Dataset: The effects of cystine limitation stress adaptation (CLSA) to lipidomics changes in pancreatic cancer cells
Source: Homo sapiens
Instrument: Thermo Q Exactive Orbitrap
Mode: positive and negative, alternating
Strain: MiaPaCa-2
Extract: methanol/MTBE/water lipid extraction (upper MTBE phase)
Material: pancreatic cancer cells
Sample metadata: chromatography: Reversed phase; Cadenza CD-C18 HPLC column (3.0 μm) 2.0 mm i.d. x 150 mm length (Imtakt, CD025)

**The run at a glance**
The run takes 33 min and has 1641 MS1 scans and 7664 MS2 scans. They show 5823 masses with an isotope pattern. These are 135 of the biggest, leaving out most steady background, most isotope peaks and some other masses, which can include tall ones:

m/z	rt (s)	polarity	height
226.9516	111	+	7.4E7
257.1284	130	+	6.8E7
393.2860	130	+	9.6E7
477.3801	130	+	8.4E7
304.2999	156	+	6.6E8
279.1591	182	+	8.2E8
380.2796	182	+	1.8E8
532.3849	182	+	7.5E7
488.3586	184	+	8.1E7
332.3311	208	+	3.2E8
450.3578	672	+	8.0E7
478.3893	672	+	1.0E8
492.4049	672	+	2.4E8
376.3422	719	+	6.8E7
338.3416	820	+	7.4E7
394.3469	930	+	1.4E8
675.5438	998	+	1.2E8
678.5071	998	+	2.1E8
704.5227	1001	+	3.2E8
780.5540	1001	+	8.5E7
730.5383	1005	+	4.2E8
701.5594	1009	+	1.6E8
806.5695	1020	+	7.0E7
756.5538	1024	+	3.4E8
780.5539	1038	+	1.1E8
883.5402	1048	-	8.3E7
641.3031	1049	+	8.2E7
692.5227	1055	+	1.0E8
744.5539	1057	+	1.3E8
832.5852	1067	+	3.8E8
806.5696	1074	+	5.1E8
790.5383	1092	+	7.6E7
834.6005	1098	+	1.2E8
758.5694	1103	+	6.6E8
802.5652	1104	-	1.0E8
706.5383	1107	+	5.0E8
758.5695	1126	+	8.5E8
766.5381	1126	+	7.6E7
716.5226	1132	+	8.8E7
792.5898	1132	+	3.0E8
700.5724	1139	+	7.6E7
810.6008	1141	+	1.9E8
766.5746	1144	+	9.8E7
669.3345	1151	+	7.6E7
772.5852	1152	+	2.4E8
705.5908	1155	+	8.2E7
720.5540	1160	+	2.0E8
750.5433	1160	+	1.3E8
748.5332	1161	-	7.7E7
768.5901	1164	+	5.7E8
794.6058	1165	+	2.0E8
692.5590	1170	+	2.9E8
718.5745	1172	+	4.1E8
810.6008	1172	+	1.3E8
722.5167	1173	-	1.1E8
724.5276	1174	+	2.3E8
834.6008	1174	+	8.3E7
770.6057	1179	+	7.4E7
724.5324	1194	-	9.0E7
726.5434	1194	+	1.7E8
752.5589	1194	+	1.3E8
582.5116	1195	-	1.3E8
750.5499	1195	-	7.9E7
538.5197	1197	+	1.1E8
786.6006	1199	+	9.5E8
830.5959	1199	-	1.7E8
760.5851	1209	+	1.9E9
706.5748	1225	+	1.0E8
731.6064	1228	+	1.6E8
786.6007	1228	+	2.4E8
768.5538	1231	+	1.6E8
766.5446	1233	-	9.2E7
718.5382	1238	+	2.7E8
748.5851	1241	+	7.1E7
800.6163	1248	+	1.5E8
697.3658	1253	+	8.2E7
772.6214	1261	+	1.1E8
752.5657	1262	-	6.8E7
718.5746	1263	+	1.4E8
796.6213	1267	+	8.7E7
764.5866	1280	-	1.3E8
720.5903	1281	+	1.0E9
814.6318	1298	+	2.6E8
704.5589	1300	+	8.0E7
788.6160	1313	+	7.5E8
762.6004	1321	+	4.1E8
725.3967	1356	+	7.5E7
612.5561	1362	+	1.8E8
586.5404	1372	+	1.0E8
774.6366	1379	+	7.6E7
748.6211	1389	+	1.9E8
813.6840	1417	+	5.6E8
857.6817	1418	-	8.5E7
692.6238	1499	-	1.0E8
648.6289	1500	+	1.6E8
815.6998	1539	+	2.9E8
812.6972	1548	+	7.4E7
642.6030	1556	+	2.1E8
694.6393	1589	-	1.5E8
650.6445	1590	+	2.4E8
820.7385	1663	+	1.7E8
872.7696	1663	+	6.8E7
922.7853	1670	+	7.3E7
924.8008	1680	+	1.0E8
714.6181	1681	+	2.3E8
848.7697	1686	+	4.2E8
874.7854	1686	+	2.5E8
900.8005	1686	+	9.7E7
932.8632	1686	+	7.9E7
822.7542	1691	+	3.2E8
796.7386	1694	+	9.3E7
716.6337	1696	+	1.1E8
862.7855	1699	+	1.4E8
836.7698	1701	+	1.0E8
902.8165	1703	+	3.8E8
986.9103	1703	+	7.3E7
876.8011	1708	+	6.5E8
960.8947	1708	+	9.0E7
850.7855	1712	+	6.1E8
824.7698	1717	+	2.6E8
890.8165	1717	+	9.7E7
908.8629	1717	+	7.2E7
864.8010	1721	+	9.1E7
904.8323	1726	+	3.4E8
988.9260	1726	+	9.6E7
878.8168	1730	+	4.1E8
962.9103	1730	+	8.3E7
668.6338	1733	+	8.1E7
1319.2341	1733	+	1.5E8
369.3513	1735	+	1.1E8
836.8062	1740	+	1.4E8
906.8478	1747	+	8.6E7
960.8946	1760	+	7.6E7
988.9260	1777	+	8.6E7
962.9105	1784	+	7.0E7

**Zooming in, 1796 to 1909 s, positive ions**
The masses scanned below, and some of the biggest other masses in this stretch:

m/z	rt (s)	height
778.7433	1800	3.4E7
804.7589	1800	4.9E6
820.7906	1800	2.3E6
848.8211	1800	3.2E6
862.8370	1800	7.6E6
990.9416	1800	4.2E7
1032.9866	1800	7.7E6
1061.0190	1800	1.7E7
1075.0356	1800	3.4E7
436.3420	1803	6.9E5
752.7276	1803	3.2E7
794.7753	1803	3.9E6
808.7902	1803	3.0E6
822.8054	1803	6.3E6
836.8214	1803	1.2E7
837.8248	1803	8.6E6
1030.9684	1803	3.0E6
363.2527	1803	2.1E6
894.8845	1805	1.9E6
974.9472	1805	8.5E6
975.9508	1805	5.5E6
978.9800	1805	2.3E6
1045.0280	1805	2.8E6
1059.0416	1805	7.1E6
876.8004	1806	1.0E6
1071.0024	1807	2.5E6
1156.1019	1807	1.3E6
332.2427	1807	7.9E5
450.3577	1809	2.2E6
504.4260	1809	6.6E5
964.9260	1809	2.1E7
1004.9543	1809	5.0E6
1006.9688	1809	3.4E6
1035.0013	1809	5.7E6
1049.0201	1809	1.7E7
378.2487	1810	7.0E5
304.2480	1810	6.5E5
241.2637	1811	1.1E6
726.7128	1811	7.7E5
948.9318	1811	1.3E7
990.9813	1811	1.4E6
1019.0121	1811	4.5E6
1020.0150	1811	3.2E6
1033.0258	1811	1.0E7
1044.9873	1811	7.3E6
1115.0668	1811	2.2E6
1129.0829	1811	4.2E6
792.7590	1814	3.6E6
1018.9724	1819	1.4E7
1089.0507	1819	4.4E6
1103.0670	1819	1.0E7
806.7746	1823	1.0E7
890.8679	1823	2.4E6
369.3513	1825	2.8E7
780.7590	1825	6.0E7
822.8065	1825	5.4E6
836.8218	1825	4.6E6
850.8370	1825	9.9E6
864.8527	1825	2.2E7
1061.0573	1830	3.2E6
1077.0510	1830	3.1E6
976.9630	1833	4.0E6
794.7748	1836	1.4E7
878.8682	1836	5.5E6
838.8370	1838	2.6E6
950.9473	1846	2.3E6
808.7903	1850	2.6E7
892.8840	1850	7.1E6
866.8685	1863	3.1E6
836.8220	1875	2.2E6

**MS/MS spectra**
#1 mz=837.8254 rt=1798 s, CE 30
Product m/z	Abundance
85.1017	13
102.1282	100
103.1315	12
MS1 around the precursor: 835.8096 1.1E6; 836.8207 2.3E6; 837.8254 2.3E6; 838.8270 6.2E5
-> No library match. No formula scored well. By mass alone: 102.1282 C6H16N+, 85.1017 C6H13+.

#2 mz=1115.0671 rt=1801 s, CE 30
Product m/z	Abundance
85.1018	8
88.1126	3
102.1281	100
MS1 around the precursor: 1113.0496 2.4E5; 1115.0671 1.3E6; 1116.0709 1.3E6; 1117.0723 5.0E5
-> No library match. No formula scored well. By mass alone: 102.1281 C6H16N+, 85.1018 C6H13+.

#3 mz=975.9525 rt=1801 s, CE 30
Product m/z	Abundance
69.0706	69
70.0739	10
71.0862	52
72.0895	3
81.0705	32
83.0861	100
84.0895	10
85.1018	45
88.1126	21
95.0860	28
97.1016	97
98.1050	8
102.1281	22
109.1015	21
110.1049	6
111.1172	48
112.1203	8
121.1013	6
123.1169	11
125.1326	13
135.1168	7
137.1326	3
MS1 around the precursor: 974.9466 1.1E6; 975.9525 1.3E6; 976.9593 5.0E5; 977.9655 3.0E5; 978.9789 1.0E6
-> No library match. No formula scored well. By mass alone: 135.1168 C10H15+, 125.1326 C9H17+, 123.1169 C9H15+, 121.1013 C9H13+, 111.1172 C8H15+, 109.1015 C8H13+, 102.1281 C6H16N+, 97.1016 C7H13+, 95.0860 C7H11+, 88.1126 C5H14N+, 85.1018 C6H13+, 83.0861 C6H11+, 81.0705 C6H9+, 71.0862 C5H11+, 69.0706 C5H9+.

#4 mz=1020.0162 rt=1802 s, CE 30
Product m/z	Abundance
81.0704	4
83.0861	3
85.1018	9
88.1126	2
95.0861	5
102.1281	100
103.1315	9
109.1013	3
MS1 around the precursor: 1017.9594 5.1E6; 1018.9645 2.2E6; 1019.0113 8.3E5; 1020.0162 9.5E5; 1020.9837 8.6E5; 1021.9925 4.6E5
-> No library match. No formula scored well. By mass alone: 102.1281 C6H16N+, 85.1018 C6H13+.

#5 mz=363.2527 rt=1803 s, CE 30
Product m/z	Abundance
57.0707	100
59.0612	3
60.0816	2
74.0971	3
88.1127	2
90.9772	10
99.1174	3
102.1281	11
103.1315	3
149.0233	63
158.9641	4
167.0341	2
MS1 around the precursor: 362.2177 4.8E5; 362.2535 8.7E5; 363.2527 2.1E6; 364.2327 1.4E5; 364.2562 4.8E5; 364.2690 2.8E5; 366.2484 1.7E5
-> Tentatively Diheptyl phthalate, CCCCCCCOC(=O)c1ccccc1C(=O)OCCCCCCC or a related isomer (C22H34O4, [M+H]+). (p = 0.64). Class: Benzene and substituted derivatives.
Fragment ions:
- m/z 57.0707 C4H9+
- m/z 149.0233 C8H5O3+

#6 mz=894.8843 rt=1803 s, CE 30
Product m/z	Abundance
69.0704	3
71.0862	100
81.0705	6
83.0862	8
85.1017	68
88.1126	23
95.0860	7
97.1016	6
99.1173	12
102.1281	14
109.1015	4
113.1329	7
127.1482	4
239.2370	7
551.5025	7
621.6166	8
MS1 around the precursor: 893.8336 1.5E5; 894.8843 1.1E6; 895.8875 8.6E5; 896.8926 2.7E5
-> Best ion formula, uncertain: C57H116NO5+. (p = 0.62).
Fragment ions:
- m/z 71.0862 C5H11+
- m/z 81.0705 C6H9+
- m/z 83.0862 C6H11+
- m/z 85.1017 C6H13+
- m/z 95.0860 C7H11+
- m/z 97.1016 C7H13+
- m/z 99.1173 C7H15+
- m/z 109.1015 C8H13+
- m/z 113.1329 C8H17+
- m/z 127.1482 C9H19+
- m/z 239.2370 C16H31O+
- m/z 621.6166 C41H81O3+

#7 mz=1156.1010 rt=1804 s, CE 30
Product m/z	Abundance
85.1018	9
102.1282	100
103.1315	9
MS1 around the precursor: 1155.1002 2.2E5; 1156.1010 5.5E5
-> Best ion formula, uncertain: C75H144NO6+. What was isolated is the M+1 isotope of that ion. (p = 0.76)

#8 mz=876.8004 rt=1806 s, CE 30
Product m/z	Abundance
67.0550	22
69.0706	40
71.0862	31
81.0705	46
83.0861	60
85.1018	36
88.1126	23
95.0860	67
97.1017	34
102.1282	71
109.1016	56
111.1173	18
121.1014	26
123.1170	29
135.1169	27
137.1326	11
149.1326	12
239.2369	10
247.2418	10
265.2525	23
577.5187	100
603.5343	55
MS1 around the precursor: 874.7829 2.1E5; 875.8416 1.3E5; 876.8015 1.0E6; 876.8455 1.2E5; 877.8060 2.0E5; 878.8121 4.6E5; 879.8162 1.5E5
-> The ion is C55H106NO6+. (p = 1.00). Class: Glycerolipids.
Fragment ions:
- m/z 67.0550 C5H7+
- m/z 69.0706 C5H9+
- m/z 71.0862 C5H11+
- m/z 81.0705 C6H9+
- m/z 83.0861 C6H11+
- m/z 85.1018 C6H13+
- m/z 95.0860 C7H11+
- m/z 97.1017 C7H13+
- m/z 109.1016 C8H13+
- m/z 111.1173 C8H15+
- m/z 121.1014 C9H13+
- m/z 123.1170 C9H15+
- m/z 135.1169 C10H15+
- m/z 137.1326 C10H17+
- m/z 149.1326 C11H17+
- m/z 239.2369 C16H31O+
- m/z 247.2418 C18H31+
- m/z 265.2525 C18H33O+
- m/z 577.5187 C37H69O4+
- m/z 603.5343 C39H71O4+

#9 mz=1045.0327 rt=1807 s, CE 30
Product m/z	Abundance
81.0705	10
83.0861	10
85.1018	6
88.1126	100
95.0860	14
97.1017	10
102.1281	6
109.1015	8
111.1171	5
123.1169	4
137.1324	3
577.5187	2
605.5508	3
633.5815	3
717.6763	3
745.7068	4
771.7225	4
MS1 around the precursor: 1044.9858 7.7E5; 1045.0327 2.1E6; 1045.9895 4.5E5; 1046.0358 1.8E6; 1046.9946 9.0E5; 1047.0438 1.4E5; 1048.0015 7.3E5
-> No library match. No formula scored well. By mass alone: 111.1171 C8H15+, 109.1015 C8H13+, 102.1281 C6H16N+, 97.1017 C7H13+, 95.0860 C7H11+, 88.1126 C5H14N+, 85.1018 C6H13+, 83.0861 C6H11+, 81.0705 C6H9+.

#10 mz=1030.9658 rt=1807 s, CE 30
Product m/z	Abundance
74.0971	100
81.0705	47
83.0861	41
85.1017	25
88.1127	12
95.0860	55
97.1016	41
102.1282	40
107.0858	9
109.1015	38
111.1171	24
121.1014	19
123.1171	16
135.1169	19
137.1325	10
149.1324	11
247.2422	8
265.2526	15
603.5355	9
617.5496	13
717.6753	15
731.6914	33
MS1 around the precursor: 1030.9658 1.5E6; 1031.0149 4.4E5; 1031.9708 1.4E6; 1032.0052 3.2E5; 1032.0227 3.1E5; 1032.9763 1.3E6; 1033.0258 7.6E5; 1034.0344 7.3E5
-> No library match. No formula scored well. By mass alone: 149.1324 C11H17+, 137.1325 C10H17+, 135.1169 C10H15+, 123.1171 C9H15+, 121.1014 C9H13+, 111.1171 C8H15+, 109.1015 C8H13+, 107.0858 C8H11+, 102.1282 C6H16N+, 97.1016 C7H13+, 95.0860 C7H11+, 88.1127 C5H14N+, 85.1017 C6H13+, 83.0861 C6H11+, 81.0705 C6H9+, 74.0971 C4H12N+.

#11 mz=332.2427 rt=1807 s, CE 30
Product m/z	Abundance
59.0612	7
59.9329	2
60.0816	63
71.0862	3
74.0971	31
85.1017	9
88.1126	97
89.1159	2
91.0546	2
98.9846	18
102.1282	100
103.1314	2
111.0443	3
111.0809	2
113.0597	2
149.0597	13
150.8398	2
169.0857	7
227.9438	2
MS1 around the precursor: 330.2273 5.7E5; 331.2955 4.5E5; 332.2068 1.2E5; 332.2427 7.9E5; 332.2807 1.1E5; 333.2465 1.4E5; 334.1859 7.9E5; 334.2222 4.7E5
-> Best ion formula, uncertain: C17H34NO5+. This ion alone may not settle the call. (p = 0.69).
Fragment ions:
- m/z 60.0816 C3H10N+
- m/z 74.0971 C4H12N+
- m/z 85.1017 C6H13+
- m/z 88.1126 C5H14N+
- m/z 102.1282 C6H16N+
- m/z 149.0597 C9H9O2+
- m/z 169.0857 C9H13O3+

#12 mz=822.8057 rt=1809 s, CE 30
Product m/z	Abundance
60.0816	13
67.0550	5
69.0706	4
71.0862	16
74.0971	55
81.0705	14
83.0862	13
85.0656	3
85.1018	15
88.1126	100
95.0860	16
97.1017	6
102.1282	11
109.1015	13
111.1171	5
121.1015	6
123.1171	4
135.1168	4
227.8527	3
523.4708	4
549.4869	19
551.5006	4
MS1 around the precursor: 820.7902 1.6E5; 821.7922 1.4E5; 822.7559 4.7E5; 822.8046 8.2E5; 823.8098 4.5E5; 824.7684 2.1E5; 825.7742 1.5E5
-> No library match. No formula scored well. By mass alone: 121.1015 C9H13+, 111.1171 C8H15+, 109.1015 C8H13+, 102.1282 C6H16N+, 97.1017 C7H13+, 95.0860 C7H11+, 88.1126 C5H14N+, 85.1018 C6H13+, 83.0862 C6H11+, 81.0705 C6H9+, 74.0971 C4H12N+, 71.0862 C5H11+, 60.0816 C3H10N+.

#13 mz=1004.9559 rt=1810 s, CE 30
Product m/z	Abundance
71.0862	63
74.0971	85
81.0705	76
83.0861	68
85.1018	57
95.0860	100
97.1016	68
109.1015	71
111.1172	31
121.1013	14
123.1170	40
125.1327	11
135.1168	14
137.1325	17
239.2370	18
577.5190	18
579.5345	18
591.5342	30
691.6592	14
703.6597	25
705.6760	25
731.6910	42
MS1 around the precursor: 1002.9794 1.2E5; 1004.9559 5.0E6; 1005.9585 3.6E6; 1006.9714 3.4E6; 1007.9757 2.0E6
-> The ion is C64H126NO6+. (p = 0.98). Class: Glycerolipids.
Fragment ions:
- m/z 71.0862 C5H11+
- m/z 81.0705 C6H9+
- m/z 83.0861 C6H11+
- m/z 85.1018 C6H13+
- m/z 95.0860 C7H11+
- m/z 97.1016 C7H13+
- m/z 109.1015 C8H13+
- m/z 111.1172 C8H15+
- m/z 121.1013 C9H13+
- m/z 123.1170 C9H15+
- m/z 125.1327 C9H17+
- m/z 135.1168 C10H15+
- m/z 137.1325 C10H17+
- m/z 239.2370 C16H31O+
- m/z 577.5190 C37H69O4+
- m/z 579.5345 C37H71O4+
- m/z 591.5342 C38H71O4+
- m/z 691.6592 C45H87O4+
- m/z 703.6597 C46H87O4+
- m/z 705.6760 C46H89O4+
- m/z 731.6910 C48H91O4+

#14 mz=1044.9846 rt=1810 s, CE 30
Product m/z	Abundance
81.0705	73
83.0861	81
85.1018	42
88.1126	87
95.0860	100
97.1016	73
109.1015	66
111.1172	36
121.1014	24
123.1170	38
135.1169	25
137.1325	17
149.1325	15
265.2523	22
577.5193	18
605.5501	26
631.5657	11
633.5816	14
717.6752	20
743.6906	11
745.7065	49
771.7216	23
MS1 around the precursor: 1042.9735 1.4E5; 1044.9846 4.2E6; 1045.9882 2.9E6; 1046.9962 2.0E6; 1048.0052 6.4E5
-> The ion is C67H130NO6+. (p = 0.93). Class: Glycerolipids.
Fragment ions:
- m/z 81.0705 C6H9+
- m/z 83.0861 C6H11+
- m/z 85.1018 C6H13+
- m/z 95.0860 C7H11+
- m/z 97.1016 C7H13+
- m/z 109.1015 C8H13+
- m/z 111.1172 C8H15+
- m/z 121.1014 C9H13+
- m/z 123.1170 C9H15+
- m/z 135.1169 C10H15+
- m/z 137.1325 C10H17+
- m/z 149.1325 C11H17+
- m/z 265.2523 C18H33O+
- m/z 577.5193 C37H69O4+
- m/z 605.5501 C39H73O4+
- m/z 631.5657 C41H75O4+
- m/z 633.5816 C41H77O4+
- m/z 717.6752 C47H89O4+
- m/z 743.6906 C49H91O4+
- m/z 745.7065 C49H93O4+
- m/z 771.7216 C51H95O4+

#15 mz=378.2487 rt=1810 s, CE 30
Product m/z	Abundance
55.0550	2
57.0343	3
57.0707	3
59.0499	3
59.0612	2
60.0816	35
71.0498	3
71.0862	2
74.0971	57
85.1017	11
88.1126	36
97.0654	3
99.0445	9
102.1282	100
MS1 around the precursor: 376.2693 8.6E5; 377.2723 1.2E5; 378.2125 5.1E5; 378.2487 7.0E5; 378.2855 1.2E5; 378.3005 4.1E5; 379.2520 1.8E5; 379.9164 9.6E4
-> Best ion formula, uncertain: C18H36NO7+. (p = 0.81) The spectrum may be mixed.
Fragment ions:
- m/z 85.1017 C6H13+
- m/z 99.0445 C5H7O2+

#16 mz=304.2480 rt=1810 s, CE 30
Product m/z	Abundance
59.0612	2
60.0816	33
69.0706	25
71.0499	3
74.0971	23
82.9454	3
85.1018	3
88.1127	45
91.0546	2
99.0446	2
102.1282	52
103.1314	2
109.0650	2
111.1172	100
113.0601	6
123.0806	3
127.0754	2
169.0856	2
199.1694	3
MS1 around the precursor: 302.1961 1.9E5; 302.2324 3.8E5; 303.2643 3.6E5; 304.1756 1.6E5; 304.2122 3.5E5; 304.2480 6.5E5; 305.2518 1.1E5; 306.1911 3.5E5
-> The ion is C16H34NO4+. (p = 0.94).
Fragment ions:
- m/z 69.0706 C5H9+
- m/z 111.1172 C8H15+
- m/z 113.0601 C6H9O2+

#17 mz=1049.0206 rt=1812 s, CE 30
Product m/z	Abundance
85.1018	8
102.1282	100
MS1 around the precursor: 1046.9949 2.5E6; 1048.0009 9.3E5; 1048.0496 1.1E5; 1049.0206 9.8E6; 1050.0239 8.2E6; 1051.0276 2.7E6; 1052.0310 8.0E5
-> Best ion formula, uncertain: C67H134NO6+. (p = 0.51).
Fragment ions:
- m/z 85.1018 C6H13+

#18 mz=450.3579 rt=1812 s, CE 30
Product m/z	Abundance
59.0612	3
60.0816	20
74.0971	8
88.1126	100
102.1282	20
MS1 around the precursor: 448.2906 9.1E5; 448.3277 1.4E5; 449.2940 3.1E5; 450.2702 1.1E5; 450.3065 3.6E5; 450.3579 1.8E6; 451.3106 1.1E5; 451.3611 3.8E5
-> Precursor ion composition C27H48NO4+; no structure assigned.
Fragment ions:
- m/z 60.0816 C3H10N+
- m/z 74.0971 C4H12N+
- m/z 88.1126 C5H14N+
- m/z 102.1282 C6H16N+

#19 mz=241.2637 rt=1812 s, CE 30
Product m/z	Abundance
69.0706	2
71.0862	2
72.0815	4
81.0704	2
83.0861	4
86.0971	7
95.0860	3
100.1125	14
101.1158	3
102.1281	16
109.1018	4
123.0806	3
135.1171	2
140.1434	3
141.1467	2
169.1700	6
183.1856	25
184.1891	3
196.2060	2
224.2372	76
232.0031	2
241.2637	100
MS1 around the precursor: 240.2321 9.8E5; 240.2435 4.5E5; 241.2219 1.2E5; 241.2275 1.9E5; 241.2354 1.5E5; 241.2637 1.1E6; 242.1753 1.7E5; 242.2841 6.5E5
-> The ion is C15H33N2+. (p = 1.00).
Fragment ions:
- m/z 72.0815 C4H10N+
- m/z 83.0861 C6H11+
- m/z 86.0971 C5H12N+
- m/z 100.1125 C6H14N+
- m/z 102.1281 C6H16N+
- m/z 109.1018 C8H13+
- m/z 140.1434 C9H18N+
- m/z 169.1700 C10H21N2+ (C5H12 lost)
- m/z 183.1856 C11H23N2+ (C4H10 lost)
- m/z 224.2372 C15H30N+ (NH3 lost)
- m/z 241.2637 precursor

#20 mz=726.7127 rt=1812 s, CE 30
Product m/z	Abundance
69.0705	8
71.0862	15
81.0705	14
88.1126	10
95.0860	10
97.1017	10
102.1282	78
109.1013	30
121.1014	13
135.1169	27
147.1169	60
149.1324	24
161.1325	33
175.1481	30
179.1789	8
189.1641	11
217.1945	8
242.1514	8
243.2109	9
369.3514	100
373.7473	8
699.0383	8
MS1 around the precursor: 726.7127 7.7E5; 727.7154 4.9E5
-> The ion is C49H92NO2+. (p = 0.99). Class: Steroids and steroid derivatives.
Fragment ions:
- m/z 69.0705 C5H9+
- m/z 71.0862 C5H11+
- m/z 81.0705 C6H9+
- m/z 95.0860 C7H11+
- m/z 97.1017 C7H13+
- m/z 109.1013 C8H13+
- m/z 121.1014 C9H13+
- m/z 135.1169 C10H15+
- m/z 147.1169 C11H15+
- m/z 149.1324 C11H17+
- m/z 161.1325 C12H17+
- m/z 175.1481 C13H19+
- m/z 179.1789 C13H23+
- m/z 189.1641 C14H21+
- m/z 217.1945 C16H25+
- m/z 243.2109 C18H27+
- m/z 369.3514 C27H45+

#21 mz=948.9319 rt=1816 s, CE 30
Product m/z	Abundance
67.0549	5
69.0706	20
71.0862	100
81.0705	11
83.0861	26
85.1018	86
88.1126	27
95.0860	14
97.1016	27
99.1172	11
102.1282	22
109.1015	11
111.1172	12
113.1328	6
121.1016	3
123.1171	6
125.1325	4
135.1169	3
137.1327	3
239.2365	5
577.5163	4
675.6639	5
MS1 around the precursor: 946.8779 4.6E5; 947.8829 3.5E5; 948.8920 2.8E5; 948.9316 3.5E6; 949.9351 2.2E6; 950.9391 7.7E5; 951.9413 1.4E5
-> Best ion formula, uncertain: C61H122NO5+. (p = 0.58).
Fragment ions:
- m/z 67.0549 C5H7+
- m/z 69.0706 C5H9+
- m/z 71.0862 C5H11+
- m/z 81.0705 C6H9+
- m/z 83.0861 C6H11+
- m/z 85.1018 C6H13+
- m/z 95.0860 C7H11+
- m/z 97.1016 C7H13+
- m/z 99.1172 C7H15+
- m/z 109.1015 C8H13+
- m/z 111.1172 C8H15+
- m/z 113.1328 C8H17+
- m/z 123.1171 C9H15+
- m/z 125.1325 C9H17+
- m/z 239.2365 C16H31O+
- m/z 675.6639 C45H87O3+

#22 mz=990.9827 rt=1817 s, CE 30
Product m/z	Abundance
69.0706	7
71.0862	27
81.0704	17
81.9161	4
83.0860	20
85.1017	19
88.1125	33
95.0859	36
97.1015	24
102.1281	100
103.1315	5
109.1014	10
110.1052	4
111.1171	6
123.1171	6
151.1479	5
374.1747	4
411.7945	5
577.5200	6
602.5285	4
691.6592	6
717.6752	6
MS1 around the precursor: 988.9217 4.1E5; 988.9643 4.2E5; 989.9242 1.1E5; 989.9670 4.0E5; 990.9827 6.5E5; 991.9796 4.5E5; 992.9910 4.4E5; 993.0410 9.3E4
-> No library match. No formula scored well. By mass alone: 123.1171 C9H15+, 111.1171 C8H15+, 109.1014 C8H13+, 102.1281 C6H16N+, 97.1015 C7H13+, 95.0859 C7H11+, 88.1125 C5H14N+, 85.1017 C6H13+, 83.0860 C6H11+, 81.0704 C6H9+, 71.0862 C5H11+, 69.0706 C5H9+.

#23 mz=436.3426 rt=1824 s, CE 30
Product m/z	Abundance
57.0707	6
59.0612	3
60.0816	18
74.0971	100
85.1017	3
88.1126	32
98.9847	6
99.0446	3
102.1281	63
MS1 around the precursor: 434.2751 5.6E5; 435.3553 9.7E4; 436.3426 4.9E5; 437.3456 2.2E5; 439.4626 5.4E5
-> The ion is C26H46NO4+. (p = 0.99).
Fragment ions:
- m/z 57.0707 C4H9+
- m/z 60.0816 C3H10N+
- m/z 74.0971 C4H12N+
- m/z 88.1126 C5H14N+
- m/z 102.1281 C6H16N+

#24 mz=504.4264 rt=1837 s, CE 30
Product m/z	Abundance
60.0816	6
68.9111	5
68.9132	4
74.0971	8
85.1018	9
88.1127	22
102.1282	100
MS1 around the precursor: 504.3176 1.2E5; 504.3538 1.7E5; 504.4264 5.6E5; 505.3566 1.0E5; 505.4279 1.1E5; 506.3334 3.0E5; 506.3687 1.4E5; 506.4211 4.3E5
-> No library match. Ranked ion formulas (unconfirmed): C28H58NO6+, score 0.85. By mass alone: 102.1282 C6H16N+, 88.1127 C5H14N+, 85.1018 C6H13+, 74.0971 C4H12N+.

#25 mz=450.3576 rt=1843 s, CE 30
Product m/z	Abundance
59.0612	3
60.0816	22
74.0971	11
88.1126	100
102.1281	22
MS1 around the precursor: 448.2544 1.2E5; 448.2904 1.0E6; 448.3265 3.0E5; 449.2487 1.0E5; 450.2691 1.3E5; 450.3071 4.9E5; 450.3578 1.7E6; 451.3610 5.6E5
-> Best ion formula, uncertain: C27H48NO4+. (p = 0.53).
Fragment ions:
- m/z 60.0816 C3H10N+
- m/z 74.0971 C4H12N+
- m/z 88.1126 C5H14N+
- m/z 102.1281 C6H16N+

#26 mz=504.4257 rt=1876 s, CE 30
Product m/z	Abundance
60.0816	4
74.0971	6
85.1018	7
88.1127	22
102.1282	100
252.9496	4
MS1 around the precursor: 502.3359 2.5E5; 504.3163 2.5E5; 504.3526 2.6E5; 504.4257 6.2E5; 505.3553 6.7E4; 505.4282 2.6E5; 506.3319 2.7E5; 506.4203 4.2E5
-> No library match. Ranked ion formulas (unconfirmed): C28H58NO6+, score 0.89. By mass alone: 102.1282 C6H16N+, 88.1127 C5H14N+, 85.1018 C6H13+, 74.0971 C4H12N+.

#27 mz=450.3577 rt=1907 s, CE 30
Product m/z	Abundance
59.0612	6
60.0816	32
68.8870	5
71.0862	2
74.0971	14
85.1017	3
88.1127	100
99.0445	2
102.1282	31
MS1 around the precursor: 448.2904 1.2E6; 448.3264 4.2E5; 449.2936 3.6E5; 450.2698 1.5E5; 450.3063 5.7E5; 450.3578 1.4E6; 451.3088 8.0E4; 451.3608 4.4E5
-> Level 4: C27H48NO4+.
Fragment ions:
- m/z 60.0816 C3H10N+
- m/z 74.0971 C4H12N+
- m/z 88.1127 C5H14N+
- m/z 102.1282 C6H16N+

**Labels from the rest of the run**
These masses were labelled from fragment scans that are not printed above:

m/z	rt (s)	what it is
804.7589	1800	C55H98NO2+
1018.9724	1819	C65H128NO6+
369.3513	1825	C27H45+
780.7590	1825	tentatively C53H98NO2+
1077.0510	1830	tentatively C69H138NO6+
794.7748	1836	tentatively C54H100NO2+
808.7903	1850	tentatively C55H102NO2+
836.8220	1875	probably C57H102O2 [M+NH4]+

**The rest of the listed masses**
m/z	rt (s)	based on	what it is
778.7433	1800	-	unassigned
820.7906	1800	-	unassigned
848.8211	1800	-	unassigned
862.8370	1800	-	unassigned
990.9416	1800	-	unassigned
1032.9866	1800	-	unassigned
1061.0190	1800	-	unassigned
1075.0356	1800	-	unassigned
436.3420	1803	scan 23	C26H46NO4+
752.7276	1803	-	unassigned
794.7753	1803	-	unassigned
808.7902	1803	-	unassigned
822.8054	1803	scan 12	unassigned
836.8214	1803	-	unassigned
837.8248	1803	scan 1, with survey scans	probably an isotope peak of 836.8214
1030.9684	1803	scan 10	unassigned
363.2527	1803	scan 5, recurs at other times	tentatively Diheptyl phthalate or an isomer, C22H34O4 [M+H]+, usually a lab contaminant (perhaps background, or a peak's tail)
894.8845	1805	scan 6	tentatively C57H116NO5+
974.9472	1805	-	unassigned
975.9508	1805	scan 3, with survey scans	probably an isotope peak of 974.9472
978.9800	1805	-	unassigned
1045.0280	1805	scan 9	unassigned
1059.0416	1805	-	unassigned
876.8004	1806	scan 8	C55H106NO6+
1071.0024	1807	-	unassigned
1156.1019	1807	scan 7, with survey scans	probably an isotope peak of 1155.0981
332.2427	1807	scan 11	tentatively C17H34NO5+
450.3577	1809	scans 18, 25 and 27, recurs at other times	C27H48NO4+ (perhaps background, or a peak's tail)
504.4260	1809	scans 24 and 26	unassigned
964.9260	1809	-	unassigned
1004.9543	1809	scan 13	C64H126NO6+
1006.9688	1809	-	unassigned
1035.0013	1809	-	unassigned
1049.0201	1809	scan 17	tentatively C67H134NO6+
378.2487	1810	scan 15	tentatively C18H36NO7+ (the spectrum may be mixed)
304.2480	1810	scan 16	C16H34NO4+
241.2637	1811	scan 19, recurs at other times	C15H33N2+ (perhaps background, or a peak's tail)
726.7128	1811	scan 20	C49H92NO2+
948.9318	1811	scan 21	tentatively C61H122NO5+
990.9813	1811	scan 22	unassigned
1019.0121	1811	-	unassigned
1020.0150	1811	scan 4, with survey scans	probably an isotope peak of 1019.0121
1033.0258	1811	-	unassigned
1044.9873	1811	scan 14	C67H130NO6+
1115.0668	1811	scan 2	unassigned
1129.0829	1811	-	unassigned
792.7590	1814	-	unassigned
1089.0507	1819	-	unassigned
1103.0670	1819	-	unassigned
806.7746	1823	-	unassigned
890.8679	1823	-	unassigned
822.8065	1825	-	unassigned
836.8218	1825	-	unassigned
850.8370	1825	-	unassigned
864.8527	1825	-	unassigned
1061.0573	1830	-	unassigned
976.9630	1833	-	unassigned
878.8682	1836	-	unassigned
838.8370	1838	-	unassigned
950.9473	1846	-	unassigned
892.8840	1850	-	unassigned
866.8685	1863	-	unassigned